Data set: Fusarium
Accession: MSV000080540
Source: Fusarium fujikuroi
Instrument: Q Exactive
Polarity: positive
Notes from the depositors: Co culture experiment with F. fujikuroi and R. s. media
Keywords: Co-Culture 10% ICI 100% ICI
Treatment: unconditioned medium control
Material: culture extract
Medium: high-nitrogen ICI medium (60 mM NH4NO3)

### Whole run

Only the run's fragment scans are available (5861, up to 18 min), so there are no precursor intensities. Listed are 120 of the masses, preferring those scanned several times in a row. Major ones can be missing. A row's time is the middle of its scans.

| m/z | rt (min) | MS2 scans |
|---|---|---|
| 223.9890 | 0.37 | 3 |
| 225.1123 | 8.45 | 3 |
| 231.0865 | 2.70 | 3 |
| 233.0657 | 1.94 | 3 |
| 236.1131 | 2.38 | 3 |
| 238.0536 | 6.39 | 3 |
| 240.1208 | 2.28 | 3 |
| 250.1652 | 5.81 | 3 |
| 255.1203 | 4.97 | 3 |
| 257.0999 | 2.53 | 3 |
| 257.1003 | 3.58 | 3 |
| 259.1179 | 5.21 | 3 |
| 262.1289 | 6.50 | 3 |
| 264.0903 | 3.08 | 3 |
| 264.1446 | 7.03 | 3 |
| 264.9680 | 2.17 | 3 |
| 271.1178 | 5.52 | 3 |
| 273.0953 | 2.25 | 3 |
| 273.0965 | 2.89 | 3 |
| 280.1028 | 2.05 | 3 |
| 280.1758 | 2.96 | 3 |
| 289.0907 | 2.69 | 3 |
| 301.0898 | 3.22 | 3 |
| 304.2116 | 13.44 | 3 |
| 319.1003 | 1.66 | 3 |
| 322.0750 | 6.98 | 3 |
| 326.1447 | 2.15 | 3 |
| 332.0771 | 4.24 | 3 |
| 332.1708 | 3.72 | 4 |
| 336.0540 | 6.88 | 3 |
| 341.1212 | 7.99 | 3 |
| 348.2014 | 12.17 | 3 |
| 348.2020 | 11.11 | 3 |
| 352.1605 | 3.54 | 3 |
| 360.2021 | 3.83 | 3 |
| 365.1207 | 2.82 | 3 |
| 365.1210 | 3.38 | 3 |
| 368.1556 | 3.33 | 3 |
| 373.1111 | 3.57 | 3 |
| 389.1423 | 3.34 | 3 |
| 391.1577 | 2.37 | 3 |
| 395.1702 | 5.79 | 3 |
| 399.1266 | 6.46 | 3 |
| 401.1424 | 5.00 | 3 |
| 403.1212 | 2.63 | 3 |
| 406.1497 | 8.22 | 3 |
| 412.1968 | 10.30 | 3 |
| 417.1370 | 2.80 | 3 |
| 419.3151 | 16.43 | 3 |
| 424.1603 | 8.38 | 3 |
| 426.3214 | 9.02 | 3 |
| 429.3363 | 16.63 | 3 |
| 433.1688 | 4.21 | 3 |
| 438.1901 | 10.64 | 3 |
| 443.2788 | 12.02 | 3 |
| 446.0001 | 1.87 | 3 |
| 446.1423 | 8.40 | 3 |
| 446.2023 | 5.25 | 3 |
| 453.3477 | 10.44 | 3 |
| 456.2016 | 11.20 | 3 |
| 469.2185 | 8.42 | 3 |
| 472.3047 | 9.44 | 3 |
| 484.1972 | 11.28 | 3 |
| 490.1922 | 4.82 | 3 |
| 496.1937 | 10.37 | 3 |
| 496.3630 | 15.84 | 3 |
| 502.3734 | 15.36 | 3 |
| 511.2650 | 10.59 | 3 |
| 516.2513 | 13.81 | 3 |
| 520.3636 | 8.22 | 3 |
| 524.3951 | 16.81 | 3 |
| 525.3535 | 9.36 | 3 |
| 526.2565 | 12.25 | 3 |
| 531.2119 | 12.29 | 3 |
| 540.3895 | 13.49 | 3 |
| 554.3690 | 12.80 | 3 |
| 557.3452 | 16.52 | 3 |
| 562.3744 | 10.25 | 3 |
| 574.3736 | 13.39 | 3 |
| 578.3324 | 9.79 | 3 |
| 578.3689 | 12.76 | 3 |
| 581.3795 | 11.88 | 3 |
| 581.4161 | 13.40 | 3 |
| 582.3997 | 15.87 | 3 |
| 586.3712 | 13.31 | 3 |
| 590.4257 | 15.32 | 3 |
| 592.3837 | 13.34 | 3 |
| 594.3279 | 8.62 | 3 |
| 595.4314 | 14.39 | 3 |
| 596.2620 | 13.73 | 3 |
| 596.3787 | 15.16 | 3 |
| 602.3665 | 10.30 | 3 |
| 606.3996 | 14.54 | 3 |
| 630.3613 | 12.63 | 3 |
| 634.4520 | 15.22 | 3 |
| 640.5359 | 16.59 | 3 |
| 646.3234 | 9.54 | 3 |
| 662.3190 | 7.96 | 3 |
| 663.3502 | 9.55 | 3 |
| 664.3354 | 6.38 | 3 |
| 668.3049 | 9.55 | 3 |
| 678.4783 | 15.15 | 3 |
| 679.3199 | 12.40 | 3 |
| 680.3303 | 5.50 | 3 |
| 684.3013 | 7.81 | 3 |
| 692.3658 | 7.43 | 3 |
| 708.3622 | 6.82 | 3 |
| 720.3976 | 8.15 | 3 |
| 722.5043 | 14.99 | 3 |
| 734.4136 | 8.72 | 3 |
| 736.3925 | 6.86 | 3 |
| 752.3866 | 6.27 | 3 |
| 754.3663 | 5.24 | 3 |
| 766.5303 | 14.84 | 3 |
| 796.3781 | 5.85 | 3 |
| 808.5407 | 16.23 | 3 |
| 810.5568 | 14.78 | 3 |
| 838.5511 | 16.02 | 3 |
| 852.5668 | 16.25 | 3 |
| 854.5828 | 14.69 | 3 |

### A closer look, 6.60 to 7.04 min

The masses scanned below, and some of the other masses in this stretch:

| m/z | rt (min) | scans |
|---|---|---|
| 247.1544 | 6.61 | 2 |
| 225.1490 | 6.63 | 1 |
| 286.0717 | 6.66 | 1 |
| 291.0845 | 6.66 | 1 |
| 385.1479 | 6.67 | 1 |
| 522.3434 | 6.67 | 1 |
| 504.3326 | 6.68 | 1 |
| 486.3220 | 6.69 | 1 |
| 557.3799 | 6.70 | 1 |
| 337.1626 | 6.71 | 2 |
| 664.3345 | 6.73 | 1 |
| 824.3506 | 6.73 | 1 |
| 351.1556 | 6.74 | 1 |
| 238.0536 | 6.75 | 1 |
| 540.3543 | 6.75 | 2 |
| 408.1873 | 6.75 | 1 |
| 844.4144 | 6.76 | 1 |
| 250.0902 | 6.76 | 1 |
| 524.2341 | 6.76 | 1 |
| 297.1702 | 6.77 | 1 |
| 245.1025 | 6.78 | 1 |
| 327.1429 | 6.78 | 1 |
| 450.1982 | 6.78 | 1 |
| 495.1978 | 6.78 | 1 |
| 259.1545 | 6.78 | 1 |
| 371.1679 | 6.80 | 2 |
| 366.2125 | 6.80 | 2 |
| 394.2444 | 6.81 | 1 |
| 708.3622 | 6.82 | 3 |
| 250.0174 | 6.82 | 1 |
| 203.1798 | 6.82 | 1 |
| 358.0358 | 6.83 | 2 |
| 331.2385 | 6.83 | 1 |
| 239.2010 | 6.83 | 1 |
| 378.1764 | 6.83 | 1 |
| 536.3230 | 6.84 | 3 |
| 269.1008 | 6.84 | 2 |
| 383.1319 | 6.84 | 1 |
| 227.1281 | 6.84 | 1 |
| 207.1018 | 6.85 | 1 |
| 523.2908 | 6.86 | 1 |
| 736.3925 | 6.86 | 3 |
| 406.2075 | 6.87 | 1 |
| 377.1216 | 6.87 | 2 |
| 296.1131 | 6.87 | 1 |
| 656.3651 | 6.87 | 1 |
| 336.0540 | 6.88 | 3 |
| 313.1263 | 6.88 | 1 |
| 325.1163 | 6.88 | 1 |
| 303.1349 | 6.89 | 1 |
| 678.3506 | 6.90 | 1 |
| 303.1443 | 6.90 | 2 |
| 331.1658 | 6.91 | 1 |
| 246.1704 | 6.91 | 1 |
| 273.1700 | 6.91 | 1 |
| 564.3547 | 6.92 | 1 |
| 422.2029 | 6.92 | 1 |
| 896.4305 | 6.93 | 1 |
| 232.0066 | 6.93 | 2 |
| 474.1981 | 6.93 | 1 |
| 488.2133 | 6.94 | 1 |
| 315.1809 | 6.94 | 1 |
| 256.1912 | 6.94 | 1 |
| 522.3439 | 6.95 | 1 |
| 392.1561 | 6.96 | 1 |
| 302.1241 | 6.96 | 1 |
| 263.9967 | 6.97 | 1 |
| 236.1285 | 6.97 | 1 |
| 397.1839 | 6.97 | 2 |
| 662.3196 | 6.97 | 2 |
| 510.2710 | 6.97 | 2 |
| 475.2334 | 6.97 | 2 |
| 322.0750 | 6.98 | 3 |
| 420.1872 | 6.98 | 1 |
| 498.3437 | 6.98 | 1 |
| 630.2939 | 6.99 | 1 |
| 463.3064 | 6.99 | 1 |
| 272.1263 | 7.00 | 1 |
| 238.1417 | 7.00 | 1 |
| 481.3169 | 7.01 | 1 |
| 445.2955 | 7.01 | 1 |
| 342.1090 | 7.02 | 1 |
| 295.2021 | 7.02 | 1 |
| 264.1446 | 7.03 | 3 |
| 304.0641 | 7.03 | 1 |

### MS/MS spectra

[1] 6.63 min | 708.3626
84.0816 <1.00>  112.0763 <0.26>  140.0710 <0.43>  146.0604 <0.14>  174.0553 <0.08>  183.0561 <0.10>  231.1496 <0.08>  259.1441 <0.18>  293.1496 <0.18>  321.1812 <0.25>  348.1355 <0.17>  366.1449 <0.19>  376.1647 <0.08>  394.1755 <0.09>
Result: Fragments with one fitting formula: 140.0710 C7H10NO2+, 112.0763 C6H10NO+, 84.0816 C5H10N+.

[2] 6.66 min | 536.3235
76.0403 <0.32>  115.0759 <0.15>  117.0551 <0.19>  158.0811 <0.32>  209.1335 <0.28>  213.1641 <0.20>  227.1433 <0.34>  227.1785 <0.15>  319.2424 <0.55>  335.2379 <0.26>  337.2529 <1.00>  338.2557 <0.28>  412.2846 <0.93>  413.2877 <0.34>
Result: Fragments with one fitting formula: 117.0551 C5H9O3+, 115.0759 C6H11O2+, 76.0403 C2H6NO2+.

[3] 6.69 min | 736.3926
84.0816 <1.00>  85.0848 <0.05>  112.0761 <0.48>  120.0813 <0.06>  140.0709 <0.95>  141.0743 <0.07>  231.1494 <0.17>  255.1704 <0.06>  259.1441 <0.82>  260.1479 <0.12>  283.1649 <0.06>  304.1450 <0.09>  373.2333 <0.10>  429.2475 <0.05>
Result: Fragments with one fitting formula: 140.0709 C7H10NO2+, 120.0813 C8H10N+, 112.0761 C6H10NO+, 84.0816 C5H10N+.

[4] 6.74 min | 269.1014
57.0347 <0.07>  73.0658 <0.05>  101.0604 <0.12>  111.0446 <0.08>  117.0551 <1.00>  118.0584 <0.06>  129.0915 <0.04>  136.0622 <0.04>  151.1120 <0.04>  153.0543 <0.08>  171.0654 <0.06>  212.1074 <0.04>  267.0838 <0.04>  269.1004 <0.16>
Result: Tentative formulas, best first: C13H17O6+, score 0.52. If right, neutral C13H16O6, [M+H]+. Assuming C13H17O6+: assigned ions: 171.0654 C8H11O4+, 153.0543 C8H9O3+, 151.1120 C10H15O+, 117.0551 C5H9O3+, 111.0446 C6H7O2+, 101.0604 C5H9O2+, 73.0658 C4H9O+.

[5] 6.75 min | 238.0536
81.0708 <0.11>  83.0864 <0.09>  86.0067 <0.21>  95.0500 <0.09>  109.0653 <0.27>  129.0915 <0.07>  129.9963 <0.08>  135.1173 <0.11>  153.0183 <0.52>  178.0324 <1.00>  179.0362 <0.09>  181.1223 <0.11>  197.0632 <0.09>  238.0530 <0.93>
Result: Neutral losses: C2H4O2 to 178.0324. Fragments with one fitting formula: 109.0653 C7H9O+, 95.0500 C6H7O+, 81.0708 C6H9+.

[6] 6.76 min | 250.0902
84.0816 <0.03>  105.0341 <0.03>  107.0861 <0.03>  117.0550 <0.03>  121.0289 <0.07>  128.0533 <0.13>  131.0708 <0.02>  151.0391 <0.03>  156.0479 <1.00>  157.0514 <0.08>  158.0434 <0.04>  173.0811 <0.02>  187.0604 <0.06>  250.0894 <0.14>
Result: Tentative formulas, best first: C13H16NO2S+, score 0.13.

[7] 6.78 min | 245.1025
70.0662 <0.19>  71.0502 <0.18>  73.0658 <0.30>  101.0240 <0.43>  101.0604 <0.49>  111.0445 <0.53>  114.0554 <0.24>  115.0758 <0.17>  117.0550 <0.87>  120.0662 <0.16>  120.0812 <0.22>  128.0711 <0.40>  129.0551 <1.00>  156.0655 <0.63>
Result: Fragments with one fitting formula: 129.0551 C6H9O3+, 128.0711 C6H10NO2+, 120.0812 C8H10N+, 120.0662 C4H10NO3+, 117.0550 C5H9O3+, 115.0758 C6H11O2+, 114.0554 C5H8NO2+, 111.0445 C6H7O2+, 101.0604 C5H9O2+, 101.0240 C4H5O3+, 73.0658 C4H9O+.

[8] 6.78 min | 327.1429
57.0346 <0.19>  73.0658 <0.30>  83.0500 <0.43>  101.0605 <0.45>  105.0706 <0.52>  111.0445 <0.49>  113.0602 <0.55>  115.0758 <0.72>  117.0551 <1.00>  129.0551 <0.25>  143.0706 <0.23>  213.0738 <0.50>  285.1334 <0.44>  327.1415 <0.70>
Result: Neutral losses: C2H2O to 285.1334. Fragments with one fitting formula: 129.0551 C6H9O3+, 117.0551 C5H9O3+, 115.0758 C6H11O2+, 113.0602 C6H9O2+, 111.0445 C6H7O2+, 105.0706 C8H9+, 101.0605 C5H9O2+, 83.0500 C5H7O+.

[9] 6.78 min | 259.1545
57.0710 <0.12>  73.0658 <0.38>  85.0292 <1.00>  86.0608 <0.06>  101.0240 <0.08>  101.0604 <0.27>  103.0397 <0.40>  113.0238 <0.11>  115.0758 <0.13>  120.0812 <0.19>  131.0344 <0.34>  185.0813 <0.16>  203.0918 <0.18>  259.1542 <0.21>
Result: Neutral losses: C4H8 to 203.0918. Fragments with one fitting formula: 120.0812 C8H10N+, 115.0758 C6H11O2+, 113.0238 C5H5O3+, 103.0397 C4H7O3+, 101.0604 C5H9O2+, 101.0240 C4H5O3+, 86.0608 C4H8NO+, 85.0292 C4H5O2+, 73.0658 C4H9O+. Tentative formulas, best first: C13H23O5+, score 0.49.

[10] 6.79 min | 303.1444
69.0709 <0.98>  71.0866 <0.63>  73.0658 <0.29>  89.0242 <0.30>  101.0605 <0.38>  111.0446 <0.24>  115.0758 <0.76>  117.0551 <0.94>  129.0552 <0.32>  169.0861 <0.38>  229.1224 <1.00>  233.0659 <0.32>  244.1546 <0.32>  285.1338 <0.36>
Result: Neutral losses: H2O to 285.1338. Fragments with one fitting formula: 129.0552 C6H9O3+, 117.0551 C5H9O3+, 115.0758 C6H11O2+, 111.0446 C6H7O2+, 101.0605 C5H9O2+, 89.0242 C3H5O3+.

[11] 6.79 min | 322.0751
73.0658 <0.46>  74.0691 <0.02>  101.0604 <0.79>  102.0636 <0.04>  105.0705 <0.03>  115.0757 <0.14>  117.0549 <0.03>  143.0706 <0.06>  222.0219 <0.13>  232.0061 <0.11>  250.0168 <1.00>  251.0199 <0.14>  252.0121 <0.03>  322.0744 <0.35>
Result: Fragments with one fitting formula: 115.0757 C6H11O2+, 101.0604 C5H9O2+, 73.0658 C4H9O+. Tentative formulas, best first: C15H16NO5S+, score 0.28.

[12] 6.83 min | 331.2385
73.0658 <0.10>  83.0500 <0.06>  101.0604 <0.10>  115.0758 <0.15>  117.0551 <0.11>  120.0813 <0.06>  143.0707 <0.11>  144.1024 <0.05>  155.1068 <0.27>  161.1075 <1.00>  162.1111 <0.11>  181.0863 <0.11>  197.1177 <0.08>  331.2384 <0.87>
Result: Fragments with one fitting formula: 161.1075 C10H13N2+, 144.1024 C7H14NO2+, 120.0813 C8H10N+, 117.0551 C5H9O3+, 115.0758 C6H11O2+, 101.0604 C5H9O2+, 83.0500 C5H7O+. Tentative formulas, best first: C20H31N2O2+, score 0.14.

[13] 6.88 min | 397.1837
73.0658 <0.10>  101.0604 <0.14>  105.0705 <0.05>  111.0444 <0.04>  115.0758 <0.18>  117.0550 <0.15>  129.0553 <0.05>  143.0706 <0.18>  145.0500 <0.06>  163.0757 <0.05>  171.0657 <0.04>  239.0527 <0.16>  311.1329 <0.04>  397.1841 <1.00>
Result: Tentative composition C23H26NO5+. The selected precursor is its M+1 isotope peak. Estimated probability 0.73.

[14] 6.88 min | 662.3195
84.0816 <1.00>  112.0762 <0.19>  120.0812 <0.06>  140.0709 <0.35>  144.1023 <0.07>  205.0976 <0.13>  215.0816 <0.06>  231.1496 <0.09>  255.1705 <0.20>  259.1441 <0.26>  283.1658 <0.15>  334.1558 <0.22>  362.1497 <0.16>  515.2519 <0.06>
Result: Tentative composition C35H44N5O8+. Estimated probability 0.77.
Assigned peaks: m/z 515.2519 C26H35N4O7+ loss of C9H9NO | m/z 362.1497 C21H20N3O3+ | m/z 334.1558 C20H20N3O2+ | m/z 283.1658 C14H23N2O4+ | m/z 259.1441 C15H19N2O2+ | m/z 255.1705 C13H23N2O3+ | m/z 231.1496 C14H19N2O+ | m/z 215.0816 C12H11N2O2+ | m/z 205.0976 C11H13N2O2+ | m/z 144.1023 C7H14NO2+ | m/z 140.0709 C7H10NO2+ | m/z 120.0812 C8H10N+ | m/z 112.0762 C6H10NO+ | m/z 84.0816 C5H10N+

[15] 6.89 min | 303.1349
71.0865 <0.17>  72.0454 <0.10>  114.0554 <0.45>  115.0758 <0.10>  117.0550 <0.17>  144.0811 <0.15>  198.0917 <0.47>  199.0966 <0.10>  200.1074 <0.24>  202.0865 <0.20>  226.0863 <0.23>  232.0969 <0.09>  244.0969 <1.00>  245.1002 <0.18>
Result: Tentative composition C16H19N2O4+. Estimated probability 0.61.
Assigned peaks: m/z 244.0969 C14H14NO3+ loss of C2H5NO | m/z 232.0969 C13H14NO3+ loss of C3H5NO | m/z 226.0863 C14H12NO2+ loss of C2H7NO2 | m/z 202.0865 C12H12NO2+ loss of C4H7NO2 | m/z 200.1074 C13H14NO+ loss of C3H5NO3 | m/z 198.0917 C13H12NO+ loss of C3H7NO3 | m/z 144.0811 C10H10N+ loss of C6H9NO4 | m/z 117.0550 C5H9O3+ loss of C11H10N2O | m/z 115.0758 C6H11O2+ loss of C10H8N2O2 | m/z 114.0554 C5H8NO2+ loss of C11H11NO2 | m/z 72.0454 C3H6NO+ | m/z 71.0865 C5H11+

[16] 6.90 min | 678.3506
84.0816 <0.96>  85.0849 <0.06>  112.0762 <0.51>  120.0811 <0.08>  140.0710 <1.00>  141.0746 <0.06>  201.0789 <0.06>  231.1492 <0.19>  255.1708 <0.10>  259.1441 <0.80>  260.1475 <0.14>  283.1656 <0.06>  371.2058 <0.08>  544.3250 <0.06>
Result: Fragments with one fitting formula: 140.0710 C7H10NO2+, 120.0811 C8H10N+, 112.0762 C6H10NO+, 84.0816 C5H10N+.

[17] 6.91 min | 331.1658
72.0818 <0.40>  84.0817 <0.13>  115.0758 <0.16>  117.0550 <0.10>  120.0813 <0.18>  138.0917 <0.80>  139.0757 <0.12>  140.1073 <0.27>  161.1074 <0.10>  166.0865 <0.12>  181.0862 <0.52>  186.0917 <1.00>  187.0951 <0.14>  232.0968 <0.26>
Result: The ion is C18H23N2O4+. Estimated probability 1.00.
Assigned peaks: m/z 232.0968 C13H14NO3+ loss of C5H9NO | m/z 186.0917 C12H12NO+ loss of C6H11NO3 | m/z 181.0862 C10H13O3+ loss of C8H10N2O | m/z 166.0865 C9H12NO2+ loss of C9H11NO2 | m/z 161.1074 C10H13N2+ loss of C8H10O4 | m/z 140.1073 C8H14NO+ loss of C10H9NO3 | m/z 139.0757 C8H11O2+ loss of C10H12N2O2 | m/z 138.0917 C8H12NO+ loss of C10H11NO3 | m/z 120.0813 C8H10N+ | m/z 117.0550 C5H9O3+ | m/z 115.0758 C6H11O2+ | m/z 84.0817 C5H10N+ | m/z 72.0818 C4H10N+

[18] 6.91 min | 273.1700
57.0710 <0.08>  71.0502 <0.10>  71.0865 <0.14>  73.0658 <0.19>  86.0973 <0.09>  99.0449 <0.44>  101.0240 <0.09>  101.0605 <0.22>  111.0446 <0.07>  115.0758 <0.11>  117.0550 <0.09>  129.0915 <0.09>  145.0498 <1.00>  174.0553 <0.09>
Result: Tentative composition C14H25O5+. This ion alone may not settle the call. Estimated probability 0.74.
Assigned peaks: m/z 145.0498 C6H9O4+ loss of C8H16O | m/z 129.0915 C7H13O2+ loss of C7H12O3 | m/z 117.0550 C5H9O3+ loss of C9H16O2 | m/z 115.0758 C6H11O2+ loss of C8H14O3 | m/z 111.0446 C6H7O2+ loss of C8H18O3 | m/z 101.0605 C5H9O2+ loss of C9H16O3 | m/z 101.0240 C4H5O3+ loss of C10H20O2 | m/z 99.0449 C5H7O2+ loss of C9H18O3 | m/z 73.0658 C4H9O+ | m/z 71.0865 C5H11+ | m/z 71.0502 C4H7O+

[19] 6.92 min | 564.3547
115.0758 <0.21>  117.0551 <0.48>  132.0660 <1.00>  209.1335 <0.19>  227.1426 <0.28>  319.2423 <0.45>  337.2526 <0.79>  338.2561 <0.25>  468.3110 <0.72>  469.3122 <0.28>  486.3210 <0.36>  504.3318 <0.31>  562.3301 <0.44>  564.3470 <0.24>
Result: Tentative composition C31H50NO8+. Estimated probability 0.51.
Assigned peaks: m/z 504.3318 C29H46NO6+ loss of C2H4O2 | m/z 486.3210 C29H44NO5+ loss of C2H6O3 | m/z 468.3110 C29H42NO4+ | m/z 337.2526 C24H33O+ | m/z 227.1426 C16H19O+ | m/z 209.1335 C16H17+ | m/z 132.0660 C5H10NO3+ | m/z 117.0551 C5H9O3+ | m/z 115.0758 C6H11O2+

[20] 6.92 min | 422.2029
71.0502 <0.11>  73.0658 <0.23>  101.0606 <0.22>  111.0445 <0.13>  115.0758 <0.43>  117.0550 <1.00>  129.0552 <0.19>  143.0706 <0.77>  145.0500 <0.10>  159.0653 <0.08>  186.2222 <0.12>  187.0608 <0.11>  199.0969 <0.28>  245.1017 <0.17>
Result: Fragments with one fitting formula: 129.0552 C6H9O3+, 117.0550 C5H9O3+, 115.0758 C6H11O2+, 111.0445 C6H7O2+, 101.0606 C5H9O2+. Tentative formulas, best first: C18H32NO10+, score 0.36.

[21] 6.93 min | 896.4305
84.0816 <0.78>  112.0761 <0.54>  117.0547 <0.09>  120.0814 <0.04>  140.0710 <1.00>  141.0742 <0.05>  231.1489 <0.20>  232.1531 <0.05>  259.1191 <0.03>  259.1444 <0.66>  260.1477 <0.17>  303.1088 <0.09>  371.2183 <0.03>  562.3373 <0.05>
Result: Fragments with one fitting formula: 140.0710 C7H10NO2+, 117.0547 C5H9O3+, 112.0761 C6H10NO+, 84.0816 C5H10N+.

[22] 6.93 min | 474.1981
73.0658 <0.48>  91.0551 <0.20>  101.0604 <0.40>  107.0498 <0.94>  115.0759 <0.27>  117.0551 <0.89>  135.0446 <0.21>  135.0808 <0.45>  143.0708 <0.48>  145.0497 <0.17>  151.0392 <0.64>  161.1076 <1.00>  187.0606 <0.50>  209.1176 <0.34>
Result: Fragments with one fitting formula: 161.1076 C10H13N2+, 135.0808 C9H11O+, 117.0551 C5H9O3+, 115.0759 C6H11O2+, 107.0498 C7H7O+, 101.0604 C5H9O2+, 91.0551 C7H7+.

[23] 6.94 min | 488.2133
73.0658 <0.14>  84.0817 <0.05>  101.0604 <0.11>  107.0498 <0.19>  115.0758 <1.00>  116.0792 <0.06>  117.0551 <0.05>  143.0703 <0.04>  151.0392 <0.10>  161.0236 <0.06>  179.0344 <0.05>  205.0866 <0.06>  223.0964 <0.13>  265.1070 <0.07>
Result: Fragments with one fitting formula: 117.0551 C5H9O3+, 115.0758 C6H11O2+, 107.0498 C7H7O+, 101.0604 C5H9O2+. Tentative formulas, best first: C22H34NO11+, score 0.46.

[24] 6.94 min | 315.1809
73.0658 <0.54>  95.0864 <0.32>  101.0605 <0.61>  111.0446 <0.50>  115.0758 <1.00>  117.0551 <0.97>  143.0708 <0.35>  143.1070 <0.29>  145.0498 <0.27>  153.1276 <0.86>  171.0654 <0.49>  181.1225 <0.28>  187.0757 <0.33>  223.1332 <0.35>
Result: Fragments with one fitting formula: 143.1070 C8H15O2+, 117.0551 C5H9O3+, 115.0758 C6H11O2+, 111.0446 C6H7O2+, 101.0605 C5H9O2+, 95.0864 C7H11+.

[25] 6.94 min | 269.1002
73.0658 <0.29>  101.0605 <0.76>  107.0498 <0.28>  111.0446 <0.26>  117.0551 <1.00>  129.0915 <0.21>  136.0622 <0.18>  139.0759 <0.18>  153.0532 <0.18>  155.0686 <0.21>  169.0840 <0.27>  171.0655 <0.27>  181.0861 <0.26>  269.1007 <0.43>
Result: Fragments with one fitting formula: 136.0622 C5H6N5+, 129.0915 C7H13O2+, 117.0551 C5H9O3+, 111.0446 C6H7O2+, 107.0498 C7H7O+, 101.0605 C5H9O2+.

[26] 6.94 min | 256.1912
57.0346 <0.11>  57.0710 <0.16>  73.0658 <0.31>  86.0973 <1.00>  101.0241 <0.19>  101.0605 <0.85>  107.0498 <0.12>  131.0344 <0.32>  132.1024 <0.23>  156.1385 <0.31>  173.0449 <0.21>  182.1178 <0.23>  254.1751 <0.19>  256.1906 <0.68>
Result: C14H26NO3+; most likely C14H25NO3 as [M+H]+. No structure assigned. Estimated probability 0.72. Likely class: Carboxylic acids and derivatives.
Assigned peaks: m/z 256.1906 C14H26NO3+ (precursor) | m/z 182.1178 C10H16NO2+ loss of C4H10O | m/z 156.1385 C9H18NO+ loss of C5H8O2 | m/z 132.1024 C6H14NO2+ loss of C8H12O | m/z 107.0498 C7H7O+ | m/z 101.0605 C5H9O2+ loss of C9H17NO | m/z 101.0241 C4H5O3+ loss of C10H21N | m/z 86.0973 C5H12N+ loss of C9H14O3 | m/z 73.0658 C4H9O+ loss of C10H17NO2 | m/z 57.0710 C4H9+ loss of C10H17NO3 | m/z 57.0346 C3H5O+ loss of C11H21NO2

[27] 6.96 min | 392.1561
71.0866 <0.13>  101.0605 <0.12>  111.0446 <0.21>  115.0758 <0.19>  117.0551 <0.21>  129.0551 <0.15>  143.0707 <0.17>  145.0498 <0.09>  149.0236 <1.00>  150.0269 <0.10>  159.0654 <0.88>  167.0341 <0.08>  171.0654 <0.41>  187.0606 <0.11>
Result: Fragments with one fitting formula: 129.0551 C6H9O3+, 117.0551 C5H9O3+, 115.0758 C6H11O2+, 111.0446 C6H7O2+, 101.0605 C5H9O2+. Tentative formulas, best first: C16H26NO10+, score 0.34.

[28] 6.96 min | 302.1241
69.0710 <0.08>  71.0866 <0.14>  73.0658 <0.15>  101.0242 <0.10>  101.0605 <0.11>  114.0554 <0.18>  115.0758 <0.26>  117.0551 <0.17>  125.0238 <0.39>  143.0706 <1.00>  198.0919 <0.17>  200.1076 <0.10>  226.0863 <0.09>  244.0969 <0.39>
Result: Fragments with one fitting formula: 125.0238 C6H5O3+, 117.0551 C5H9O3+, 115.0758 C6H11O2+, 114.0554 C5H8NO2+, 101.0605 C5H9O2+, 101.0242 C4H5O3+.

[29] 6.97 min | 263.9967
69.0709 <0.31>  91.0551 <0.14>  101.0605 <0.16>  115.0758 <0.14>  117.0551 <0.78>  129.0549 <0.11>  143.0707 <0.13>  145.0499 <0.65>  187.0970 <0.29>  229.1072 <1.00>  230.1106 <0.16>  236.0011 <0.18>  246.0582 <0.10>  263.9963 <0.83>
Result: Not annotated.

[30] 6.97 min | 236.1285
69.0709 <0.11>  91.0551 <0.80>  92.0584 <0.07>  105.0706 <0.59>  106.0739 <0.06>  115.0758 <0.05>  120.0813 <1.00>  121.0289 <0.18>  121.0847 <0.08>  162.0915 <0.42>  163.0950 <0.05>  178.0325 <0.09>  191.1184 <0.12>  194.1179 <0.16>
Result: C13H18NO3+; most likely C13H17NO3 as [M+H]+. No structure assigned. Estimated probability 0.94.
Assigned peaks: m/z 194.1179 C11H16NO2+ loss of C2H2O | m/z 162.0915 C10H12NO+ loss of C3H6O2 | m/z 121.0289 C7H5O2+ loss of C6H13NO | m/z 120.0813 C8H10N+ loss of C5H8O3 | m/z 115.0758 C6H11O2+ loss of C7H7NO | m/z 105.0706 C8H9+ loss of C5H9NO3 | m/z 91.0551 C7H7+ loss of C6H11NO3 | m/z 69.0709 C5H9+ loss of C8H9NO3

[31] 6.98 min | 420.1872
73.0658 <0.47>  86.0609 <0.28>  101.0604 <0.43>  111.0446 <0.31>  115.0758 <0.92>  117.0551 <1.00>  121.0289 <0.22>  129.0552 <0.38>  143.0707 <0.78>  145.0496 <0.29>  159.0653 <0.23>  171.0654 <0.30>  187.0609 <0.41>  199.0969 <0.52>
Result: Fragments with one fitting formula: 129.0552 C6H9O3+, 117.0551 C5H9O3+, 115.0758 C6H11O2+, 111.0446 C6H7O2+, 101.0604 C5H9O2+, 86.0609 C4H8NO+. Tentative formulas, best first: C18H30NO10+, score 0.42.

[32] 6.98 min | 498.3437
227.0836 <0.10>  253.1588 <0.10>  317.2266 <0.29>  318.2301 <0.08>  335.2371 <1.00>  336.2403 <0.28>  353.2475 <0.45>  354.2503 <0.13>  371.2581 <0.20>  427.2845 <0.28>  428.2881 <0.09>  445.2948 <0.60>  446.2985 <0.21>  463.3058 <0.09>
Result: C27H48NO7+; most likely C27H44O7 as [M+NH4]+. No structure assigned. Estimated probability 0.93. Likely class: Steroids and steroid derivatives.
Ranked candidates for C27H44O7 [M+NH4]+: CC(CCC(=O)OCC(O)CO)C1CCC2C3C(=O)CC4CC(O)CCC4(C)C3CC(O)C12C (in silico), p=20% | something else, p=80%
Assigned peaks: m/z 463.3058 C27H43O6+ loss of H2O + NH3 | m/z 445.2948 C27H41O5+ loss of 2 H2O + NH3 | m/z 427.2845 C27H39O4+ | m/z 371.2581 C24H35O3+ | m/z 353.2475 C24H33O2+ | m/z 335.2371 C24H31O+ | m/z 253.1588 C18H21O+

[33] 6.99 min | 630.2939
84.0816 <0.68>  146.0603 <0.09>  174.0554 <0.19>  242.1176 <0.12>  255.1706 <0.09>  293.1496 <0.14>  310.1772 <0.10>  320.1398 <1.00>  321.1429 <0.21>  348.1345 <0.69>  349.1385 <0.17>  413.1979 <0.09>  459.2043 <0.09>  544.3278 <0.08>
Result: Fragments with one fitting formula: 84.0816 C5H10N+.

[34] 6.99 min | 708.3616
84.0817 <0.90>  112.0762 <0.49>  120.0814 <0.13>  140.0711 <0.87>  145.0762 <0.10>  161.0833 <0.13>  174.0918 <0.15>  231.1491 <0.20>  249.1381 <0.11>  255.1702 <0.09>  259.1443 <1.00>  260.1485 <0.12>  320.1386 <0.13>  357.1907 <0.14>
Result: Fragments with one fitting formula: 145.0762 C9H9N2+, 140.0711 C7H10NO2+, 120.0814 C8H10N+, 112.0762 C6H10NO+, 84.0817 C5H10N+.

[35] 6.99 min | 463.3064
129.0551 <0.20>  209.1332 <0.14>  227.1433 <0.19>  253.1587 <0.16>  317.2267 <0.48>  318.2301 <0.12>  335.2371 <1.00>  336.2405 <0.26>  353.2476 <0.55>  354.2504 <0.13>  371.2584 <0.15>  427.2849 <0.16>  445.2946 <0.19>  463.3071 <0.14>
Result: Appears at about the same time as scan 32, and together they fit one molecule, C27H44O7, as [M+NH4]+ there and [M+H-H2O]+ here. That would make the ion C27H43O6+.
Assigned peaks: m/z 463.3071 C27H43O6+ (precursor) | m/z 445.2946 C27H41O5+ loss of H2O | m/z 427.2849 C27H39O4+ loss of 2 H2O | m/z 371.2584 C24H35O3+ loss of C3H8O3 | m/z 353.2476 C24H33O2+ | m/z 335.2371 C24H31O+ | m/z 317.2267 C24H29+ | m/z 253.1587 C18H21O+ | m/z 227.1433 C16H19O+ | m/z 209.1332 C16H17+ | m/z 129.0551 C6H9O3+

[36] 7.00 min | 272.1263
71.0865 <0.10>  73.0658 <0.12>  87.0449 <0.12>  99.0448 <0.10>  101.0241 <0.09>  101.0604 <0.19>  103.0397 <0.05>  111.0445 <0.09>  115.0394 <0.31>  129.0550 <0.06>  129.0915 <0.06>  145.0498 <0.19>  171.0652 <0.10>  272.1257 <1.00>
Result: Tentative composition C14H19NNaO3+. This ion alone may not settle the call. Estimated probability 0.65.
Assigned peaks: m/z 272.1257 C14H19NNaO3+ (precursor) | m/z 171.0652 C9H10NNaO+• | m/z 145.0498 C7H8NNaO+• | m/z 129.0915 C7H13O2+ loss of C7H6NNaO | m/z 129.0550 C6H9O3+ loss of C8H10NNa | m/z 115.0394 C5H7O3+ loss of C9H12NNa | m/z 111.0445 C6H7O2+ loss of C8H12NNaO | m/z 103.0397 C4H7O3+ loss of C10H12NNa | m/z 101.0604 C5H9O2+ loss of C9H10NNaO | m/z 101.0241 C4H5O3+ loss of C10H14NNa | m/z 99.0448 C5H7O2+ loss of C9H12NNaO | m/z 87.0449 C4H7O2+ loss of C10H12NNaO | m/z 73.0658 C4H9O+ loss of C10H10NNaO2 | m/z 71.0865 C5H11+

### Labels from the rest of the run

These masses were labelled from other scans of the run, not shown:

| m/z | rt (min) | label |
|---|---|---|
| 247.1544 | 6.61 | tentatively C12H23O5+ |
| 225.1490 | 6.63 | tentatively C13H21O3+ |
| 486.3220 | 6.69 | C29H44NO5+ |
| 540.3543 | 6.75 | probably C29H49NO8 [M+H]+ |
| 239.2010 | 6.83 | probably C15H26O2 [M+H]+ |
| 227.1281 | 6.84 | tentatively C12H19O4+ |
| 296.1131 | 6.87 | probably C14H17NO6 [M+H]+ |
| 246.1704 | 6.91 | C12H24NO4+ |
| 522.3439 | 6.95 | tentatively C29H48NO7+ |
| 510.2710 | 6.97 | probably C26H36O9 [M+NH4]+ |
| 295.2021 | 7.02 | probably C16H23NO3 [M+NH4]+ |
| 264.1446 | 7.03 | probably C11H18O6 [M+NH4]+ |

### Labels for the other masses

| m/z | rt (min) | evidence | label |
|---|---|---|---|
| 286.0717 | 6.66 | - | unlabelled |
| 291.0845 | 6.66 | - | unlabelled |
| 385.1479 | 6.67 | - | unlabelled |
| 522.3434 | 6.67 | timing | probably [M+H-H2O]+ of the molecule that gives 540.3543 (C29H49NO8) |
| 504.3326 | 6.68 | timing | probably [M+H-2H2O]+ of the molecule that gives 540.3543 (C29H49NO8) |
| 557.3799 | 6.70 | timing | probably [M+NH4]+ of the molecule that gives 540.3543 (C29H49NO8) |
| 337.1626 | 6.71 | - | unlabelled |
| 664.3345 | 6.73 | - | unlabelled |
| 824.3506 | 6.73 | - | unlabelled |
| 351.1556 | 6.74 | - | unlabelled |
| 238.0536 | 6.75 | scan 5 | unlabelled |
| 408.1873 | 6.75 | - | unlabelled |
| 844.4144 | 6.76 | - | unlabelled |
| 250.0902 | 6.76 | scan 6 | unlabelled |
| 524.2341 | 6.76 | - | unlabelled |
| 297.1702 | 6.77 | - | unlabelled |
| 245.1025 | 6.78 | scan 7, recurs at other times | unlabelled (perhaps background, or a peak's tail) |
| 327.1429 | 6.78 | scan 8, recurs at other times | unlabelled (perhaps background, or a peak's tail) |
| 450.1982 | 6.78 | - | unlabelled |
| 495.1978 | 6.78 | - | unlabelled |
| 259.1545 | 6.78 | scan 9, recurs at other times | unlabelled (perhaps background, or a peak's tail) |
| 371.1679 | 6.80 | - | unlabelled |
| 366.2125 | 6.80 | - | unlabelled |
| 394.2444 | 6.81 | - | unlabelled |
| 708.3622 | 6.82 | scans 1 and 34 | unlabelled |
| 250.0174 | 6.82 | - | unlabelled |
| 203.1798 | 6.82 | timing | probably [M+H-2H2O]+ of the molecule that gives 239.2010 (C15H26O2) |
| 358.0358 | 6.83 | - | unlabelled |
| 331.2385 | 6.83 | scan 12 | unlabelled |
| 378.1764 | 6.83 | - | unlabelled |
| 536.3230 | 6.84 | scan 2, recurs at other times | unlabelled (perhaps background, or a peak's tail) |
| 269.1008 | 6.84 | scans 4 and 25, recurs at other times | unlabelled (perhaps background, or a peak's tail) |
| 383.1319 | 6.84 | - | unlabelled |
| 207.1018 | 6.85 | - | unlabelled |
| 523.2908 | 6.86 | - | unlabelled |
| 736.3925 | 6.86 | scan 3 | unlabelled |
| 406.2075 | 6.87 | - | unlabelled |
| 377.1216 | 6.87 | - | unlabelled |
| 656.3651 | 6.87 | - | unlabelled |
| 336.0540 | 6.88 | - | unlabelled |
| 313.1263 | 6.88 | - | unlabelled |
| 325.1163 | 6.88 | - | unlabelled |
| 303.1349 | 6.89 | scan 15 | tentatively C16H19N2O4+ |
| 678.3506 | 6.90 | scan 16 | unlabelled |
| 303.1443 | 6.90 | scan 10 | unlabelled |
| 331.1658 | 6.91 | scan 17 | C18H23N2O4+ |
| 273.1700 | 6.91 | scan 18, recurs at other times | tentatively C14H25O5+ (perhaps background, or a peak's tail) |
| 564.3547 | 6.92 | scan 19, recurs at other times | tentatively C31H50NO8+ (perhaps background, or a peak's tail) |
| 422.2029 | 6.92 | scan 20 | unlabelled |
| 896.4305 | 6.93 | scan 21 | unlabelled |
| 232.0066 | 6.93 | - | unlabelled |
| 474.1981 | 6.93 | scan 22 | unlabelled |
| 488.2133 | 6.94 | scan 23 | unlabelled |
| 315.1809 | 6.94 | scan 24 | unlabelled |
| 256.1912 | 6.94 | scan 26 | probably C14H25NO3 [M+H]+ |
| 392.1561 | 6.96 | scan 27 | unlabelled |
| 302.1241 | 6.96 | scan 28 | unlabelled |
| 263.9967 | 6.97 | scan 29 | unlabelled |
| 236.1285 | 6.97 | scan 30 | probably C13H17NO3 [M+H]+ |
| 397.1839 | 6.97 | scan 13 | perhaps an isotope peak of C23H26NO5+ |
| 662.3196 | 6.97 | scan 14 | tentatively C35H44N5O8+ |
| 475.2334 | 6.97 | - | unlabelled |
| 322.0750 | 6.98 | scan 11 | unlabelled |
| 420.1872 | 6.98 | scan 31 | unlabelled |
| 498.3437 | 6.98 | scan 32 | probably C27H44O7 [M+NH4]+ |
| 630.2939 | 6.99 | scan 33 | unlabelled |
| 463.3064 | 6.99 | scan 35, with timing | probably [M+H-H2O]+ of the molecule that gives 498.3437 (C27H44O7) |
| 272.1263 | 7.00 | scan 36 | tentatively C14H19NNaO3+ |
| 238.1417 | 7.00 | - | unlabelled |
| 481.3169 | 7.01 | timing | probably [M+H]+ of the molecule that gives 498.3437 (C27H44O7) |
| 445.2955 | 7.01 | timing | probably [M+H-2H2O]+ of the molecule that gives 498.3437 (C27H44O7) |
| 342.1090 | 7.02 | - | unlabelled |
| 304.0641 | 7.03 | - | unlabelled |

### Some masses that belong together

- At 6.75 min, 4 masses probably come from one molecule, C29H49NO8: 540.3543 [M+H]+, 557.3799 [M+NH4]+, 522.3434 [M+H-H2O]+ and 504.3326 [M+H-2H2O]+.
- At 6.83 min, 2 masses probably come from one molecule, C15H26O2: 239.2010 [M+H]+ and 203.1798 [M+H-2H2O]+.
- At 6.98 min, 4 masses probably come from one molecule, C27H44O7: 498.3437 [M+NH4]+, 481.3169 [M+H]+, 463.3064 [M+H-H2O]+ and 445.2955 [M+H-2H2O]+.